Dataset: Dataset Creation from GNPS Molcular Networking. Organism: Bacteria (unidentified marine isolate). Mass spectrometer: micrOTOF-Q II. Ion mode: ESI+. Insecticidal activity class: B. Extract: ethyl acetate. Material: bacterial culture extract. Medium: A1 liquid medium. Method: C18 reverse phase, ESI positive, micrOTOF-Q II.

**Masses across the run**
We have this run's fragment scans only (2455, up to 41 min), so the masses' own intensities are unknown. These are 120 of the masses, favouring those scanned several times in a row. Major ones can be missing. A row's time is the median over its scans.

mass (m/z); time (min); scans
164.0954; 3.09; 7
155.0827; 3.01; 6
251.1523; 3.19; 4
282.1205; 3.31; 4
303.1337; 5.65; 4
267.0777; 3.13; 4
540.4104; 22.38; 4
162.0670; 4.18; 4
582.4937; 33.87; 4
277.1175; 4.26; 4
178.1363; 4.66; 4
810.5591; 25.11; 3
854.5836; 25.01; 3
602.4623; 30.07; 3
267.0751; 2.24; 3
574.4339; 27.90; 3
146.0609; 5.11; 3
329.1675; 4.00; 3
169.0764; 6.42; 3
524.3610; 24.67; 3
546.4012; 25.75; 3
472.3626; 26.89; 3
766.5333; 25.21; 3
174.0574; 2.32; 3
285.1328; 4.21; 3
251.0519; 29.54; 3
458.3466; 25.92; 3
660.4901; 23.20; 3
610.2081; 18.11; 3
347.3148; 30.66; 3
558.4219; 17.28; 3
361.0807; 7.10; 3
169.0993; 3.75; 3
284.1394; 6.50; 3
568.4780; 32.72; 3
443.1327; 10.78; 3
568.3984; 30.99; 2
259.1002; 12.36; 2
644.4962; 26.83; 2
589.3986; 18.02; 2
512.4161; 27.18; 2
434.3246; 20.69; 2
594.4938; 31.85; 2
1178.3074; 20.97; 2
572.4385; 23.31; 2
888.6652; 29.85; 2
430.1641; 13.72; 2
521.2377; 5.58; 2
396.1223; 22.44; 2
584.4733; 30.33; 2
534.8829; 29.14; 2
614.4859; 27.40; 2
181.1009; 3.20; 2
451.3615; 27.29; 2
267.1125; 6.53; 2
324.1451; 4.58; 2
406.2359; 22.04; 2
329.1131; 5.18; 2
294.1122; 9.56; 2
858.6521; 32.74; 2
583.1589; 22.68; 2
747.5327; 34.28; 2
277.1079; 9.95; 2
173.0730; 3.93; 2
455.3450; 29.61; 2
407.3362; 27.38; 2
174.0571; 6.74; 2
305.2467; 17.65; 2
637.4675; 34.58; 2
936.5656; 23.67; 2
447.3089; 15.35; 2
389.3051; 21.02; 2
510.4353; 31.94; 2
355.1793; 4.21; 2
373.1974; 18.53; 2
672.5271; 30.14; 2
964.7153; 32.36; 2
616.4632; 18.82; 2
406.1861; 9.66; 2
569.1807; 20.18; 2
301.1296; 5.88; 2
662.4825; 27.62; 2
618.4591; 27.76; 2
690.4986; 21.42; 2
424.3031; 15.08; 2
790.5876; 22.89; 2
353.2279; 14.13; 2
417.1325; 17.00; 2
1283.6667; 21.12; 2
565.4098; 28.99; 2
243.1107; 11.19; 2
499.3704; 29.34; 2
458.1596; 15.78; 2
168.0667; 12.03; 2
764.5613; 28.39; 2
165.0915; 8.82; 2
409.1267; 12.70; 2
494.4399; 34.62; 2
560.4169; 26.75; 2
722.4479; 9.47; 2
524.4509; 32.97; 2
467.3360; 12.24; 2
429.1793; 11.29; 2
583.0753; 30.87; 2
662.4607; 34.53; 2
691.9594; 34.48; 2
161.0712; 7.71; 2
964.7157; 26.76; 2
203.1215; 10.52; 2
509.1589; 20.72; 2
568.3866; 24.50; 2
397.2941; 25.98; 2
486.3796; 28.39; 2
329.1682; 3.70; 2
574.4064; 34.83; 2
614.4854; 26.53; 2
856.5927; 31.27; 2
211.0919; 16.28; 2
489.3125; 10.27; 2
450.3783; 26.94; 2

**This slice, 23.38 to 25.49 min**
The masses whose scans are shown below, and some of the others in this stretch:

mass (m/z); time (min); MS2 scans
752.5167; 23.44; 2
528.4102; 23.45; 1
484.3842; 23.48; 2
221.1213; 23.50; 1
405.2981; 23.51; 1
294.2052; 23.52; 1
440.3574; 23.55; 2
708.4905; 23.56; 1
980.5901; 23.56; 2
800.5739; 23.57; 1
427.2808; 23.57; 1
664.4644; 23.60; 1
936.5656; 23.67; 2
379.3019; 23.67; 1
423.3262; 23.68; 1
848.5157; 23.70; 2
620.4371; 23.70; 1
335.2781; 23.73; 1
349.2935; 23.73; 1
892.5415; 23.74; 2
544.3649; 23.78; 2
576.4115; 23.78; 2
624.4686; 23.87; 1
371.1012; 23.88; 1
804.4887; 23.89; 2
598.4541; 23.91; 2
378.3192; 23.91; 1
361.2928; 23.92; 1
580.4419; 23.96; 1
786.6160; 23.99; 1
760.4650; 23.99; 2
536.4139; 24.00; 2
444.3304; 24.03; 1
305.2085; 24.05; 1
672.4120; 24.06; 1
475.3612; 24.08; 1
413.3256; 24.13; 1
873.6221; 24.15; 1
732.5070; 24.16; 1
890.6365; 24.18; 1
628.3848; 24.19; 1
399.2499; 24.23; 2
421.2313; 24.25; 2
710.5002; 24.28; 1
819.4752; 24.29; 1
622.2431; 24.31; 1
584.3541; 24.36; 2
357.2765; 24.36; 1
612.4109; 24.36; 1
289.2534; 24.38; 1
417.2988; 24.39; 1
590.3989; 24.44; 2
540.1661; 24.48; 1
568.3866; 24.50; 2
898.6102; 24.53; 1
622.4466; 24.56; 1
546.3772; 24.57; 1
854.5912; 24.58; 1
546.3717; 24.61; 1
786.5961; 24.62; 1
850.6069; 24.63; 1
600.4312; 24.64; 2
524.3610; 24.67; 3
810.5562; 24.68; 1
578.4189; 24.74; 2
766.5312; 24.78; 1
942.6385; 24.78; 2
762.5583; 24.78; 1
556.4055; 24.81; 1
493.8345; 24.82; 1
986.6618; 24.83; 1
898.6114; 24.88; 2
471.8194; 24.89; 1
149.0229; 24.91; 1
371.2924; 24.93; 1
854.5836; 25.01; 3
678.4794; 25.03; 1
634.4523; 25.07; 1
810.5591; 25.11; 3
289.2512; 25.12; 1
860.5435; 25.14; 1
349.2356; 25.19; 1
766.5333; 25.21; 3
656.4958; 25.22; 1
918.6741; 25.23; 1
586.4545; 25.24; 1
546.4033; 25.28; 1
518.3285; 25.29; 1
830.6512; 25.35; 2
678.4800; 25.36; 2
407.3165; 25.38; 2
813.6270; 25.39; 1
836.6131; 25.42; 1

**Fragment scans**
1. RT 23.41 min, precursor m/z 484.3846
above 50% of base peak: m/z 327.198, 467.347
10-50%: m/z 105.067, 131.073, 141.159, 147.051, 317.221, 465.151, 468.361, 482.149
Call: The ion is C24H54NO8+. This scan alone may not settle the call.

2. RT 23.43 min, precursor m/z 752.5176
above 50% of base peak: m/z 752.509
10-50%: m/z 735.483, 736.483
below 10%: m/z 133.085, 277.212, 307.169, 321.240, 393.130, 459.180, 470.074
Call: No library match. Ranked ion formulas (unconfirmed): C38H74NO13+, score 0.13. Neutral losses: NH3 to 735.483.

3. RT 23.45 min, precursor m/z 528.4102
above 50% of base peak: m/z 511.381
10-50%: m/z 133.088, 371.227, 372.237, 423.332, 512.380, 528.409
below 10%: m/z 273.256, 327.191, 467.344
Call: The ion is C26H58NO9+. Likely class: Organooxygen compounds. This scan alone may not settle the call.
Annotated peaks:
528.409: precursor
512.380: C25H54NO9+ (CH4 lost)
511.381: C26H55O9+ (NH3 lost)
423.332: C22H47O7+ (C4H11NO2 lost)
371.227: C16H35O9+ (C10H23N lost)
273.256: C20H33+

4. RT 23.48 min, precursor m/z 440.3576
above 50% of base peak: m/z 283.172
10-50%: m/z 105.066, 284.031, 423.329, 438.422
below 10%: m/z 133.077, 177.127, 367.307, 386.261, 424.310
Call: Tentative composition C22H50NO7+. This spectrum alone may not be enough to confirm it.
Annotated peaks:
423.329: C22H47O7+ (NH3 lost)
283.172: C12H27O7+ (C10H23N lost)
177.127: C12H17O+
Candidates for C22H46O7 [M+NH4]+, with the chance of each:
0.26 CCCCCCCCCCOCCOCCOCCOCCOCCOCCO
0.03 CCCCCCCCC(C)OCCOCCOCCOCCOCCOCCO (in silico)
0.03 CCCCCC(CCC)COCCOCCOCCOCCOCCOCCO
0.68 something else

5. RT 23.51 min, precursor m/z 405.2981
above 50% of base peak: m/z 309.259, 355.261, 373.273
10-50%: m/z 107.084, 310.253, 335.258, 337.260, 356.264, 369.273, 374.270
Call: Likely formula C25H40O4 ([M+H]+, ion C25H41O4+). Likely class: Steroids and steroid derivatives.
Annotated peaks:
373.273: C24H37O3+ (CH4O lost)
355.261: C24H35O2+
335.258: C21H35O3+ (C4H6O lost)
309.259: C23H33+
107.084: C8H11+
Candidates for C25H40O4 [M+H]+, with the chance of each:
0.11 COC(=O)CCC(C)C1CCC2C3C(=O)CC4CC(O)CCC4(C)C3CCC12C
0.11 methyl (3alpha)-3-hydroxy-12-oxocholan-24-oate, COC(=O)CCC(C)C1CCC2C3CCC4CC(O)CCC4(C)C3CC(=O)C12C
0.03 COC(=O)CCC(C)C1CCC2C3CCC4CCCCC4(C)C3C(O)C(=O)C12C
0.75 something else

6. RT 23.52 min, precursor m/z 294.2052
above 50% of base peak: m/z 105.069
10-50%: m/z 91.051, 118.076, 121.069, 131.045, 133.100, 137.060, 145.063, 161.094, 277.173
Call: The ion is C17H28NO3+.
Annotated peaks:
161.094: C11H13O+ (C6H15NO2 lost)
145.063: C10H9O+
137.060: C8H9O2+ (C9H19NO lost)
133.100: C10H13+ (C7H15NO3 lost)
105.069: C8H9+ (C9H19NO3 lost)

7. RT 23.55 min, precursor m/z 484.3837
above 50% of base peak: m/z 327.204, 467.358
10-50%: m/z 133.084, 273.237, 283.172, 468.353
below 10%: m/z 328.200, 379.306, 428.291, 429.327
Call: The ion is C24H54NO8+. Likely class: Organooxygen compounds.
Annotated peaks:
468.353: C23H50NO8+ (CH4 lost)
467.358: C24H51O8+ (NH3 lost)
379.306: C20H43O6+ (C4H11NO2 lost)
283.172: C12H27O7+
133.084: C6H13O3+

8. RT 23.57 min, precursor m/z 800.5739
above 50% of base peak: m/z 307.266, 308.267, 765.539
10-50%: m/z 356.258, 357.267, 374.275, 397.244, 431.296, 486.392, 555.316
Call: Tentative composition C40H82NO14+. This spectrum alone may not be enough to confirm it.

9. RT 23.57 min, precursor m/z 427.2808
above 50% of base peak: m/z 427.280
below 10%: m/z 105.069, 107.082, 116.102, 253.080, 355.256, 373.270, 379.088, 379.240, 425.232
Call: Comes out with scan 5, and together they fit one molecule, C25H40O4, as [M+H]+ there and [M+Na]+ here. So this ion is probably C25H40NaO4+.

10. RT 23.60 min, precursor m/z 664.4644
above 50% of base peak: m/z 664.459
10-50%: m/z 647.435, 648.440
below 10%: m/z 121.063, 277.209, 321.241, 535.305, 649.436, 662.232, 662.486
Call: Likely formula C34H62O11 ([M+NH4]+, ion C34H66NO11+).
Annotated peaks:
664.459: precursor
647.435: C34H63O11+ (NH3 lost)
535.305: C26H47O11+ (C8H19N lost)
321.241: C20H33O3+
121.063: C8H9O+
Candidates for C34H62O11 [M+NH4]+, with the chance of each:
0.48 Oxtoxynol-10, CC(C)(C)CC(C)(C)c1ccc(OCCOCCOCCOCCOCCOCCOCCOCCOCCOCCO)cc1
0.07 CCCCCC(C)(C)c1ccc(OCCOCCOCCOCCOCCOCCOCCOCCOCCOCCO)cc1
0.04 CCCCCCCCc1ccc(OCCOCCOCCOCCOCCOCCOCCOCCOCCOCCO)cc1
0.04 CCCCCCCCc1ccccc1OCCOCCOCCOCCOCCOCCOCCOCCOCCOCCO
0.37 something else

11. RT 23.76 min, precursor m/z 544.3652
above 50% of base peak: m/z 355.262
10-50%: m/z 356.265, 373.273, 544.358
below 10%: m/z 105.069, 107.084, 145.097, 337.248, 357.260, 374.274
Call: Likely formula C32H46O6 ([M+NH4]+, ion C32H50NO6+). Likely class: Steroids and steroid derivatives.
Annotated peaks:
544.358: precursor
373.273: C24H37O3+ (C8H13NO3 lost)
355.262: C24H35O2+ (C8H15NO4 lost)
337.248: C24H33O+

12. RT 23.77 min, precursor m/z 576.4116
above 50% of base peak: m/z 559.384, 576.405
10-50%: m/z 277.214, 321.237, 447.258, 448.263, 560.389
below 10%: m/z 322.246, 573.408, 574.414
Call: [M+NH4]+ of C30H54O9; best candidate, uncertain: Anapoe-X-114, CC(C)(C)CC(C)(C)c1ccc(OCCOCCOCCOCCOCCOCCOCCOCCO)cc1.
Annotated peaks:
576.405: precursor
559.384: C30H55O9+ (NH3 lost)
447.258: C22H39O9+ (C8H19N lost)
277.214: C18H29O2+
Candidates for C30H54O9 [M+NH4]+, with the chance of each:
0.59 Anapoe-X-114, CC(C)(C)CC(C)(C)c1ccc(OCCOCCOCCOCCOCCOCCOCCOCCO)cc1
0.41 something else

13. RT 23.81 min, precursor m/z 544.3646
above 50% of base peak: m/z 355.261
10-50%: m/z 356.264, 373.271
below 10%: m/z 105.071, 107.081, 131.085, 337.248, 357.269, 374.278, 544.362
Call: Likely formula C32H46O6 ([M+NH4]+, ion C32H50NO6+). Likely class: Steroids and steroid derivatives.
Annotated peaks:
544.362: precursor
373.271: C24H37O3+ (C8H13NO3 lost)
355.261: C24H35O2+ (C8H15NO4 lost)

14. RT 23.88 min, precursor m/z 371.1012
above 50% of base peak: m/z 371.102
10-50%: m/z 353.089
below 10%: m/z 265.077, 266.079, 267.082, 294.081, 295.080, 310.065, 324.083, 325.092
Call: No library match. Formula: undetermined. Neutral losses: H2O to 353.089, CH2O2 to 325.092.

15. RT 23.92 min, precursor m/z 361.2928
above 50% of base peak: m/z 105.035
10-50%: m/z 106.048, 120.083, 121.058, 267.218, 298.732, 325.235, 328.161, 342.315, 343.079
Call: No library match. Formula: undetermined. Low-mass fragments fit 106.048 C3H8NO3+.

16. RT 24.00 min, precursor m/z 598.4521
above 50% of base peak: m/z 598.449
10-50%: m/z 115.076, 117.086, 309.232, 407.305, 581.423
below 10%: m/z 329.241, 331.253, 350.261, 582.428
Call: Tentative composition C30H64NO10+. This ion alone may not settle the call.
Annotated peaks:
598.449: precursor
581.423: C30H61O10+ (NH3 lost)
115.076: C6H11O2+

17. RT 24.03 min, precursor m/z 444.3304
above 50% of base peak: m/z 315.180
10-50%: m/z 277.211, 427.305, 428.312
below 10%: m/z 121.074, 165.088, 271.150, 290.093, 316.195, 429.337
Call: [M+NH4]+ of C24H42O6; best candidate, uncertain: CC(C)(C)CC(C)(C)c1ccc(OCCOCCOCCOCCOCCO)cc1.
Annotated peaks:
427.305: C24H43O6+ (NH3 lost)
315.180: C16H27O6+ (C8H19N lost)
Candidates for C24H42O6 [M+NH4]+, with the chance of each:
0.69 CC(C)(C)CC(C)(C)c1ccc(OCCOCCOCCOCCOCCO)cc1
0.31 something else

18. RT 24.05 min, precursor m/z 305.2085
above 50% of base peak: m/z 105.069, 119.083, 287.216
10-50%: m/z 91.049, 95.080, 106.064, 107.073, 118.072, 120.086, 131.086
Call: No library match. Formula: undetermined.

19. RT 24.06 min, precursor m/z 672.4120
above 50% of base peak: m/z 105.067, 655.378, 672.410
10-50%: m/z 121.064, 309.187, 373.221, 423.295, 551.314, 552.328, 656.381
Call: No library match. Formula: undetermined. Neutral losses: NH3 to 655.378.

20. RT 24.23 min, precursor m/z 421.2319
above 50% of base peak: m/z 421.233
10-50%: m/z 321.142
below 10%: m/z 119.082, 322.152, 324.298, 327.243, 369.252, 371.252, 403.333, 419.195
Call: [M+Na]+ of C18H39O7P; best candidate, uncertain: Tri(butoxyethyl)phosphate, CCCCOCCOP(=O)(OCCOCCCC)OCCOCCCC.
Annotated peaks:
421.233: precursor
321.142: C12H27NaO6P+ (C6H12O lost)
Candidates for C18H39O7P [M+Na]+, with the chance of each:
0.58 Tri(butoxyethyl)phosphate, CCCCOCCOP(=O)(OCCOCCCC)OCCOCCCC
0.42 something else

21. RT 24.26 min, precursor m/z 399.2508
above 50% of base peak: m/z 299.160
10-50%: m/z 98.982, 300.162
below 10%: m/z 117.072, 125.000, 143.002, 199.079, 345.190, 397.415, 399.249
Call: Elutes with scan 20, and the two masses fit one molecule, C18H39O7P, as [M+Na]+ there and [M+H]+ here. [M+H]+ of C18H39O7P; best candidate, uncertain: Tri(butoxyethyl)phosphate, CCCCOCCOP(=O)(OCCOCCCC)OCCOCCCC. Likely class: Organic phosphoric acids and derivatives.
Annotated peaks:
399.249: precursor
299.160: C12H28O6P+ (C6H12O lost)
125.000: C2H6O4P+
98.982: H4O4P+
Candidates for C18H39O7P [M+H]+, with the chance of each:
0.67 Tri(butoxyethyl)phosphate, CCCCOCCOP(=O)(OCCOCCCC)OCCOCCCC
0.05 tris(pentoxymethyl) phosphate, CCCCCOCOP(=O)(OCOCCCCC)OCOCCCCC
0.28 something else

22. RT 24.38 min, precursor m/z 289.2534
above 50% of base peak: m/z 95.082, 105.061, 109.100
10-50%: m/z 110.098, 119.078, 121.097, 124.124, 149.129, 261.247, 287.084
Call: Tentative composition C20H33O+. Much of the strong signal is not assigned to this ion.

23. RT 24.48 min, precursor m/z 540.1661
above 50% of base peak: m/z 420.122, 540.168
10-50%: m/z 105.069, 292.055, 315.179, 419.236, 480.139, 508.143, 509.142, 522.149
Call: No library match. Ranked ion formulas (unconfirmed): C19H30N3O15+, score 0.13. Neutral losses: H2O to 522.149, C2H4O2 to 480.139.

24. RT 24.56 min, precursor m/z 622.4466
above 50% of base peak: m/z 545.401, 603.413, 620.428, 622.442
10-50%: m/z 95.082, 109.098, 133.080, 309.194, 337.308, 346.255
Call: Tentative composition C39H60NO5+.

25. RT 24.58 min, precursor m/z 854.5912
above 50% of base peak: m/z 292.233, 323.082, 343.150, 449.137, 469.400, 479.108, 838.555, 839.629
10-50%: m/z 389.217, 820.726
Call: Tentative composition C45H86NNaO10P+. This ion alone may not settle the call.

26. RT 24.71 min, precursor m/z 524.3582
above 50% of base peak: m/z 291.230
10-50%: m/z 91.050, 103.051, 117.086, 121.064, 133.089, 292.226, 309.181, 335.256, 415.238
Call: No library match. Formula: undetermined.

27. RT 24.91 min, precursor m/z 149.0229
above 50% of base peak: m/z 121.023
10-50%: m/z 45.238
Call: Tentative composition C8H5O3+. This scan alone may not settle the call. Much of the strong signal is not assigned to this ion.

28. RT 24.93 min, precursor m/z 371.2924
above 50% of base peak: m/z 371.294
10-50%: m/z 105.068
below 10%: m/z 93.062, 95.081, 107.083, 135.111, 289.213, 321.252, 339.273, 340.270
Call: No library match. Ranked ion formulas (unconfirmed): C20H39N2O4+, score 0.13.

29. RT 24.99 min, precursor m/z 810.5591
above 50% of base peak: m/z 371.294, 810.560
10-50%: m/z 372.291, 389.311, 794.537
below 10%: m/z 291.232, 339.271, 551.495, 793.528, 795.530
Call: Likely formula C41H76O14 ([M+NH4]+, ion C41H80NO14+). This scan alone may not settle the call.
Annotated peaks:
810.560: precursor
793.528: C41H77O14+ (NH3 lost)
551.495: C35H67O4+
372.291: C24H38NO2+
371.294: C25H39O2+
291.232: C19H31O2+
Candidates for C41H76O14 [M+NH4]+, with the chance of each:
0.37 CCCCCCCCCc1ccc(OCCOCCOCCOCCOCCOCCOCCOCCOCCOCCOCCOCCOCCO)cc1
0.03 CCC(C)CCC(CC)c1ccc(OCCOCCOCCOCCOCCOCCOCCOCCOCCOCCOCCOCCOCCO)cc1
0.60 something else

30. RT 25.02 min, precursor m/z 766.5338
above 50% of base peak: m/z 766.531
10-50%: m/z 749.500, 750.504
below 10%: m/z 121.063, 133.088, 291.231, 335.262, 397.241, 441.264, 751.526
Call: Tentative composition C39H76NO13+.
Annotated peaks:
766.531: precursor
750.504: C38H72NO13+ (CH4 lost)
749.500: C39H73O13+ (NH3 lost)
441.264: C20H41O10+
397.241: C18H37O9+
291.231: C19H31O2+
121.063: C8H9O+

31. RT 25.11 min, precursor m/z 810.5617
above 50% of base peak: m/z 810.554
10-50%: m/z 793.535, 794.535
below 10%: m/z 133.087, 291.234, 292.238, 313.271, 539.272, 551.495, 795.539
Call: Likely formula C41H76O14 ([M+NH4]+, ion C41H80NO14+). This scan alone may not settle the call.
Annotated peaks:
810.554: precursor
793.535: C41H77O14+ (NH3 lost)
539.272: C24H43O13+
313.271: C19H37O3+
133.087: C6H13O3+
Candidates for C41H76O14 [M+NH4]+, with the chance of each:
0.42 CCCCCCCCCc1ccc(OCCOCCOCCOCCOCCOCCOCCOCCOCCOCCOCCOCCOCCO)cc1
0.03 CCC(C)CCC(CC)c1ccc(OCCOCCOCCOCCOCCOCCOCCOCCOCCOCCOCCOCCOCCO)cc1
0.55 something else

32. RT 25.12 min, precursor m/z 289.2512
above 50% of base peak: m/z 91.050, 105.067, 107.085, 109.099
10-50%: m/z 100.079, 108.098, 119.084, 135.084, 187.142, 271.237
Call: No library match. Formula: undetermined. Neutral losses: H2O to 271.237.

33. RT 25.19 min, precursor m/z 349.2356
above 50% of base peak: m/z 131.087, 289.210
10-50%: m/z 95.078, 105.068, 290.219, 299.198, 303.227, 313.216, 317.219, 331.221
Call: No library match. Formula: undetermined. Neutral losses: CH2O2 to 303.227.

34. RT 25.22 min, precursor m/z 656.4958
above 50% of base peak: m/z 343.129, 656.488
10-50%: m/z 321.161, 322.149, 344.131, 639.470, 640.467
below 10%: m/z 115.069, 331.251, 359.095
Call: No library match. Ranked ion formulas (unconfirmed): C39H66N3O5+, score 0.14. Neutral losses: NH3 to 639.470.

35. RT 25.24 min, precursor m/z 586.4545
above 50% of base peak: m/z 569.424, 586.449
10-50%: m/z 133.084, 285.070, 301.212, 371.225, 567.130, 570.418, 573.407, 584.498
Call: Tentative composition C29H64NO10+. This scan alone may not settle the call.

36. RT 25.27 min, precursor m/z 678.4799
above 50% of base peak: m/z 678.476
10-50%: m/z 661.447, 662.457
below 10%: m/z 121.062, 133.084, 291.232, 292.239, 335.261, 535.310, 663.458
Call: Likely formula C35H64O11 ([M+NH4]+, ion C35H68NO11+).
Annotated peaks:
678.476: precursor
661.447: C35H65O11+ (NH3 lost)
535.310: C26H47O11+ (C9H21N lost)
291.232: C19H31O2+
133.084: C6H13O3+
121.062: C8H9O+
Candidates for C35H64O11 [M+NH4]+, with the chance of each:
0.49 CCCCCCCCCc1ccc(OCCOCCOCCOCCOCCOCCOCCOCCOCCOCCO)cc1
0.04 CC(C)CCCCCCc1ccc(OCCOCCOCCOCCOCCOCCOCCOCCOCCOCCO)cc1
0.04 CCCCCCCCCc1ccccc1OCCOCCOCCOCCOCCOCCOCCOCCOCCOCCO
0.04 CC(C)C(C)CC(C)(C)c1ccc(OCCOCCOCCOCCOCCOCCOCCOCCOCCOCCO)cc1
0.04 CCCCCCC(C)(C)c1ccc(OCCOCCOCCOCCOCCOCCOCCOCCOCCOCCO)cc1
0.35 something else

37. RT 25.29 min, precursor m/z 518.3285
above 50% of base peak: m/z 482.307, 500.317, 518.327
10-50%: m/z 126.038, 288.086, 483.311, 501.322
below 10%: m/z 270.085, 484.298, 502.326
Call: Likely formula C30H47NO4S ([M+H]+, ion C30H48NO4S+). Likely class: Steroids and steroid derivatives.
Annotated peaks:
518.327: precursor
500.317: C30H46NO3S+ (H2O lost)
482.307: C30H44NO2S+ (2 H2O lost)
126.038: C6H8NS+

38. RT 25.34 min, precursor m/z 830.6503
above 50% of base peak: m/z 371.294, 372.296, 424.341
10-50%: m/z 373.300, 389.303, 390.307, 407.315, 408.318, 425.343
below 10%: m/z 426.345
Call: Tentative composition C50H88NO8+. This ion alone may not settle the call.
Annotated peaks:
425.343: C29H45O2+
424.341: C25H46NO4+
407.315: C25H43O4+
389.303: C25H41O3+
371.294: C25H39O2+

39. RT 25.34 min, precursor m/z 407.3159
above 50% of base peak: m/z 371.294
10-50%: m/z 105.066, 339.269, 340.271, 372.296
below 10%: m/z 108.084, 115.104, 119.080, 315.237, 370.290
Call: Likely formula C25H42O4 ([M+H]+, ion C25H43O4+).
Annotated peaks:
371.294: C25H39O2+ (2 H2O lost)
339.269: C24H35O+
Candidates for C25H42O4 [M+H]+, with the chance of each:
0.15 COC(=O)CCC(C)C1CCC2C3C(O)CC4CC(O)CCC4(C)C3CCC12C
0.13 Methyl Deoxycholate, COC(=O)CCC(C)C1CCC2C3CCC4CC(O)CCC4(C)C3CC(O)C12C
0.05 COC(=O)CCC(C)C1CCC2C3CC(O)C4CC(O)CCC4(C)C3CCC12C
0.04 COC(=O)CCC(C)C1CCC2C3CCC4CC(O)CC(O)C4(C)C3CCC12C
0.63 something else

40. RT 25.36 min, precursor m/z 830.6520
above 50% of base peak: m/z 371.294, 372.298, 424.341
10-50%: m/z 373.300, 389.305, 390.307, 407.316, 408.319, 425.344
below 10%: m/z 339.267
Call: Appears at about the same time as scan 39, and the two masses fit one molecule, C25H42O4, as [M+H]+ there and [2M+NH4]+ here. So this ion is probably C50H88NO8+.
Annotated peaks:
424.341: C25H46NO4+
407.316: C25H43O4+
389.305: C25H41O3+
371.294: C25H39O2+
339.267: C24H35O+

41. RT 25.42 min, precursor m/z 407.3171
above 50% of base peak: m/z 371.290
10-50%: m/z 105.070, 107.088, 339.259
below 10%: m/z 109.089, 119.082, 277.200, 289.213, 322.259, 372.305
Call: Likely formula C25H42O4 ([M+H]+, ion C25H43O4+). This scan alone may not settle the call.
Annotated peaks:
371.290: C25H39O2+ (2 H2O lost)
289.213: C19H29O2+ (C6H14O2 lost)
105.070: C8H9+
Candidates for C25H42O4 [M+H]+, with the chance of each:
0.10 COC(=O)CCC(C)C1CCC2C3C(O)CC4CC(O)CCC4(C)C3CCC12C
0.10 Methyl Deoxycholate, COC(=O)CCC(C)C1CCC2C3CCC4CC(O)CCC4(C)C3CC(O)C12C
0.04 COC(=O)CCC(C)C1CCC2C3CC(O)C4CC(O)CCC4(C)C3CCC12C
0.03 COC(=O)CCC(C)C1CCC2C3CCC4CC(O)CC(O)C4(C)C3CCC12C
0.73 something else

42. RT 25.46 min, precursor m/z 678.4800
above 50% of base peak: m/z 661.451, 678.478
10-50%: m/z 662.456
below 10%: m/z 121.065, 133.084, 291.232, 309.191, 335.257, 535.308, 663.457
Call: Likely formula C35H64O11 ([M+NH4]+, ion C35H68NO11+).
Annotated peaks:
678.478: precursor
661.451: C35H65O11+ (NH3 lost)
535.308: C26H47O11+ (C9H21N lost)
335.257: C21H35O3+
309.191: C14H29O7+
291.232: C19H31O2+
133.084: C6H13O3+
121.065: C8H9O+
Candidates for C35H64O11 [M+NH4]+, with the chance of each:
0.49 CCCCCCCCCc1ccc(OCCOCCOCCOCCOCCOCCOCCOCCOCCOCCO)cc1
0.04 CC(C)CCCCCCc1ccc(OCCOCCOCCOCCOCCOCCOCCOCCOCCOCCO)cc1
0.04 CCCCCCCCCc1ccccc1OCCOCCOCCOCCOCCOCCOCCOCCOCCOCCO
0.04 CC(C)C(C)CC(C)(C)c1ccc(OCCOCCOCCOCCOCCOCCOCCOCCOCCOCCO)cc1
0.04 CCCCCCC(C)(C)c1ccc(OCCOCCOCCOCCOCCOCCOCCOCCOCCOCCO)cc1
0.35 something else

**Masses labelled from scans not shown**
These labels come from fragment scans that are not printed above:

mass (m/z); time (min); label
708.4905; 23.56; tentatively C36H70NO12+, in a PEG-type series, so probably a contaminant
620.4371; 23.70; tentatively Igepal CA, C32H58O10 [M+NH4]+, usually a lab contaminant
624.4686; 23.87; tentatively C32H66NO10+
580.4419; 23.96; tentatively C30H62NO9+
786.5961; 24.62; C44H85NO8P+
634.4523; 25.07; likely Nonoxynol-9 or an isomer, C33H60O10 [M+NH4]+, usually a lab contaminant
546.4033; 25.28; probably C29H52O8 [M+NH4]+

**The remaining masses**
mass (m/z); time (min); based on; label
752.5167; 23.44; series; likely a PEG-type polymer or detergent, one of a series 44.026 Da apart in neutral mass
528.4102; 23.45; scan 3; probably C26H58NO9+, in a PEG-type series, so probably a contaminant
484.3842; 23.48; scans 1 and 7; probably C24H54NO8+, in a PEG-type series, so probably a contaminant
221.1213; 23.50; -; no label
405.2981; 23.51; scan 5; probably C25H40O4 [M+H]+
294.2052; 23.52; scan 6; C17H28NO3+
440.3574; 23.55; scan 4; tentatively C22H50NO7+, in a PEG-type series, so probably a contaminant
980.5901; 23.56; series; likely a PEG-type polymer or detergent, one of a series 44.026 Da apart in neutral mass
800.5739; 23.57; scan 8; tentatively C40H82NO14+
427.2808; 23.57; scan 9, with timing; probably [M+Na]+ of the molecule that gives 405.2981 (C25H40O4)
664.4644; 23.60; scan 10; probably C34H62O11 [M+NH4]+, in a PEG-type series, so probably a contaminant
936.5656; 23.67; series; likely a PEG-type polymer or detergent, one of a series 44.026 Da apart in neutral mass
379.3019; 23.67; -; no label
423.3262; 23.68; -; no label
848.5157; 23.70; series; likely a PEG-type polymer or detergent, one of a series 44.026 Da apart in neutral mass
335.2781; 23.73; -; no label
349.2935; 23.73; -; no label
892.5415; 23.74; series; likely a PEG-type polymer or detergent, one of a series 44.026 Da apart in neutral mass
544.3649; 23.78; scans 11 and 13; probably C32H46O6 [M+NH4]+
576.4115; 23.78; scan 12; tentatively Anapoe-X-114, C30H54O9 [M+NH4]+, usually a lab contaminant
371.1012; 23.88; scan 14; no label
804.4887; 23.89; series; likely a PEG-type polymer or detergent, one of a series 44.026 Da apart in neutral mass
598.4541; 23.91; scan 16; tentatively C30H64NO10+
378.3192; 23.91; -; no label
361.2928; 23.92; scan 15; no label
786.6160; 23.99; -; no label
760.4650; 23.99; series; likely a PEG-type polymer or detergent, one of a series 44.026 Da apart in neutral mass
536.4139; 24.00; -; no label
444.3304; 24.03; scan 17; tentatively CC(C)(C)CC(C)(C)c1ccc(OCCOCCOCCOCCOCCO)cc1, C24H42O6 [M+NH4]+, usually a lab contaminant
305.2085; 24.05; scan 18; no label
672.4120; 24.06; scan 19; no label
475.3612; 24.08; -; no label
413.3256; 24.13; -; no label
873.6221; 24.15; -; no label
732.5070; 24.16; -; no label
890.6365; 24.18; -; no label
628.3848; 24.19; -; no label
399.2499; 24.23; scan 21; tentatively Tri(butoxyethyl)phosphate, C18H39O7P [M+H]+, usually a lab contaminant
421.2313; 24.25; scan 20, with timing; probably [M+Na]+ of the molecule that gives 399.2499 (tentatively Tri(butoxyethyl)phosphate), usually a lab contaminant
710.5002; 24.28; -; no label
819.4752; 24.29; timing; probably [2M+Na]+ of the molecule that gives 399.2499 (tentatively Tri(butoxyethyl)phosphate), usually a lab contaminant
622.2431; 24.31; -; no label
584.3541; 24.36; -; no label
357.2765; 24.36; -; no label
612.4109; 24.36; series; likely a PEG-type polymer or detergent, one of a series 44.026 Da apart in neutral mass
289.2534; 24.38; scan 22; tentatively C20H33O+ (the spectrum may be mixed)
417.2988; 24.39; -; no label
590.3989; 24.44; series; likely a PEG-type polymer or detergent, one of a series 44.026 Da apart in neutral mass
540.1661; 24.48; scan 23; no label
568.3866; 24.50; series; likely a PEG-type polymer or detergent, one of a series 44.026 Da apart in neutral mass
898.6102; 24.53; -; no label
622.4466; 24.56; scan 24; tentatively C39H60NO5+, in a PEG-type series, so probably a contaminant
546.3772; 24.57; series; likely a PEG-type polymer or detergent, one of a series 44.026 Da apart in neutral mass
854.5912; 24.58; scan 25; tentatively C45H86NNaO10P+
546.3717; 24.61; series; likely a PEG-type polymer or detergent, one of a series 44.026 Da apart in neutral mass
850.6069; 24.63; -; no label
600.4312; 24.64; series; likely a PEG-type polymer or detergent, one of a series 44.026 Da apart in neutral mass
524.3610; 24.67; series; likely a PEG-type polymer or detergent, one of a series 44.026 Da apart in neutral mass
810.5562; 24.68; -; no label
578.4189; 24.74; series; likely a PEG-type polymer or detergent, one of a series 44.026 Da apart in neutral mass
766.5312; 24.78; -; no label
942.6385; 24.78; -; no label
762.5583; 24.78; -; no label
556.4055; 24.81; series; likely a PEG-type polymer or detergent, one of a series 44.026 Da apart in neutral mass
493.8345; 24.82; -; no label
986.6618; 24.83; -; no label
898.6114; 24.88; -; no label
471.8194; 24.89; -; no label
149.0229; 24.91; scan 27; tentatively C8H5O3+ (the spectrum may be mixed)
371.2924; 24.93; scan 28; no label
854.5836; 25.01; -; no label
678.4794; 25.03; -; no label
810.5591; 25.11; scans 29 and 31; probably C41H76O14 [M+NH4]+
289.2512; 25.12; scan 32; no label
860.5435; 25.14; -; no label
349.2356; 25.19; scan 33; no label
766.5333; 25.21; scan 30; tentatively C39H76NO13+
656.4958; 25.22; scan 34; no label
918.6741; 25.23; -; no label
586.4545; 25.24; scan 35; tentatively C29H64NO10+
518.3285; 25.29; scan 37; probably C30H47NO4S [M+H]+
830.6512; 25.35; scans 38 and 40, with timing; probably [2M+NH4]+ of the molecule that gives 407.3165 (C25H42O4)
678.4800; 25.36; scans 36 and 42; probably C35H64O11 [M+NH4]+
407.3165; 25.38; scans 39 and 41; probably C25H42O4 [M+H]+
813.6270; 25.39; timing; probably [2M+H]+ of the molecule that gives 407.3165 (C25H42O4)
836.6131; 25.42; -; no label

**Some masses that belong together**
- At 23.51 min, 2 masses probably come from one molecule, C25H40O4: 405.2981 [M+H]+ and 427.2808 [M+Na]+.
- At 24.23 min, 3 masses probably come from one molecule, tentatively Tri(butoxyethyl)phosphate (C18H39O7P), usually a lab contaminant: 399.2499 [M+H]+, 421.2313 [M+Na]+ and 819.4752 [2M+Na]+.
- At 25.38 min, 3 masses probably come from one molecule, C25H42O4: 407.3165 [M+H]+, 813.6270 [2M+H]+ and 830.6512 [2M+NH4]+.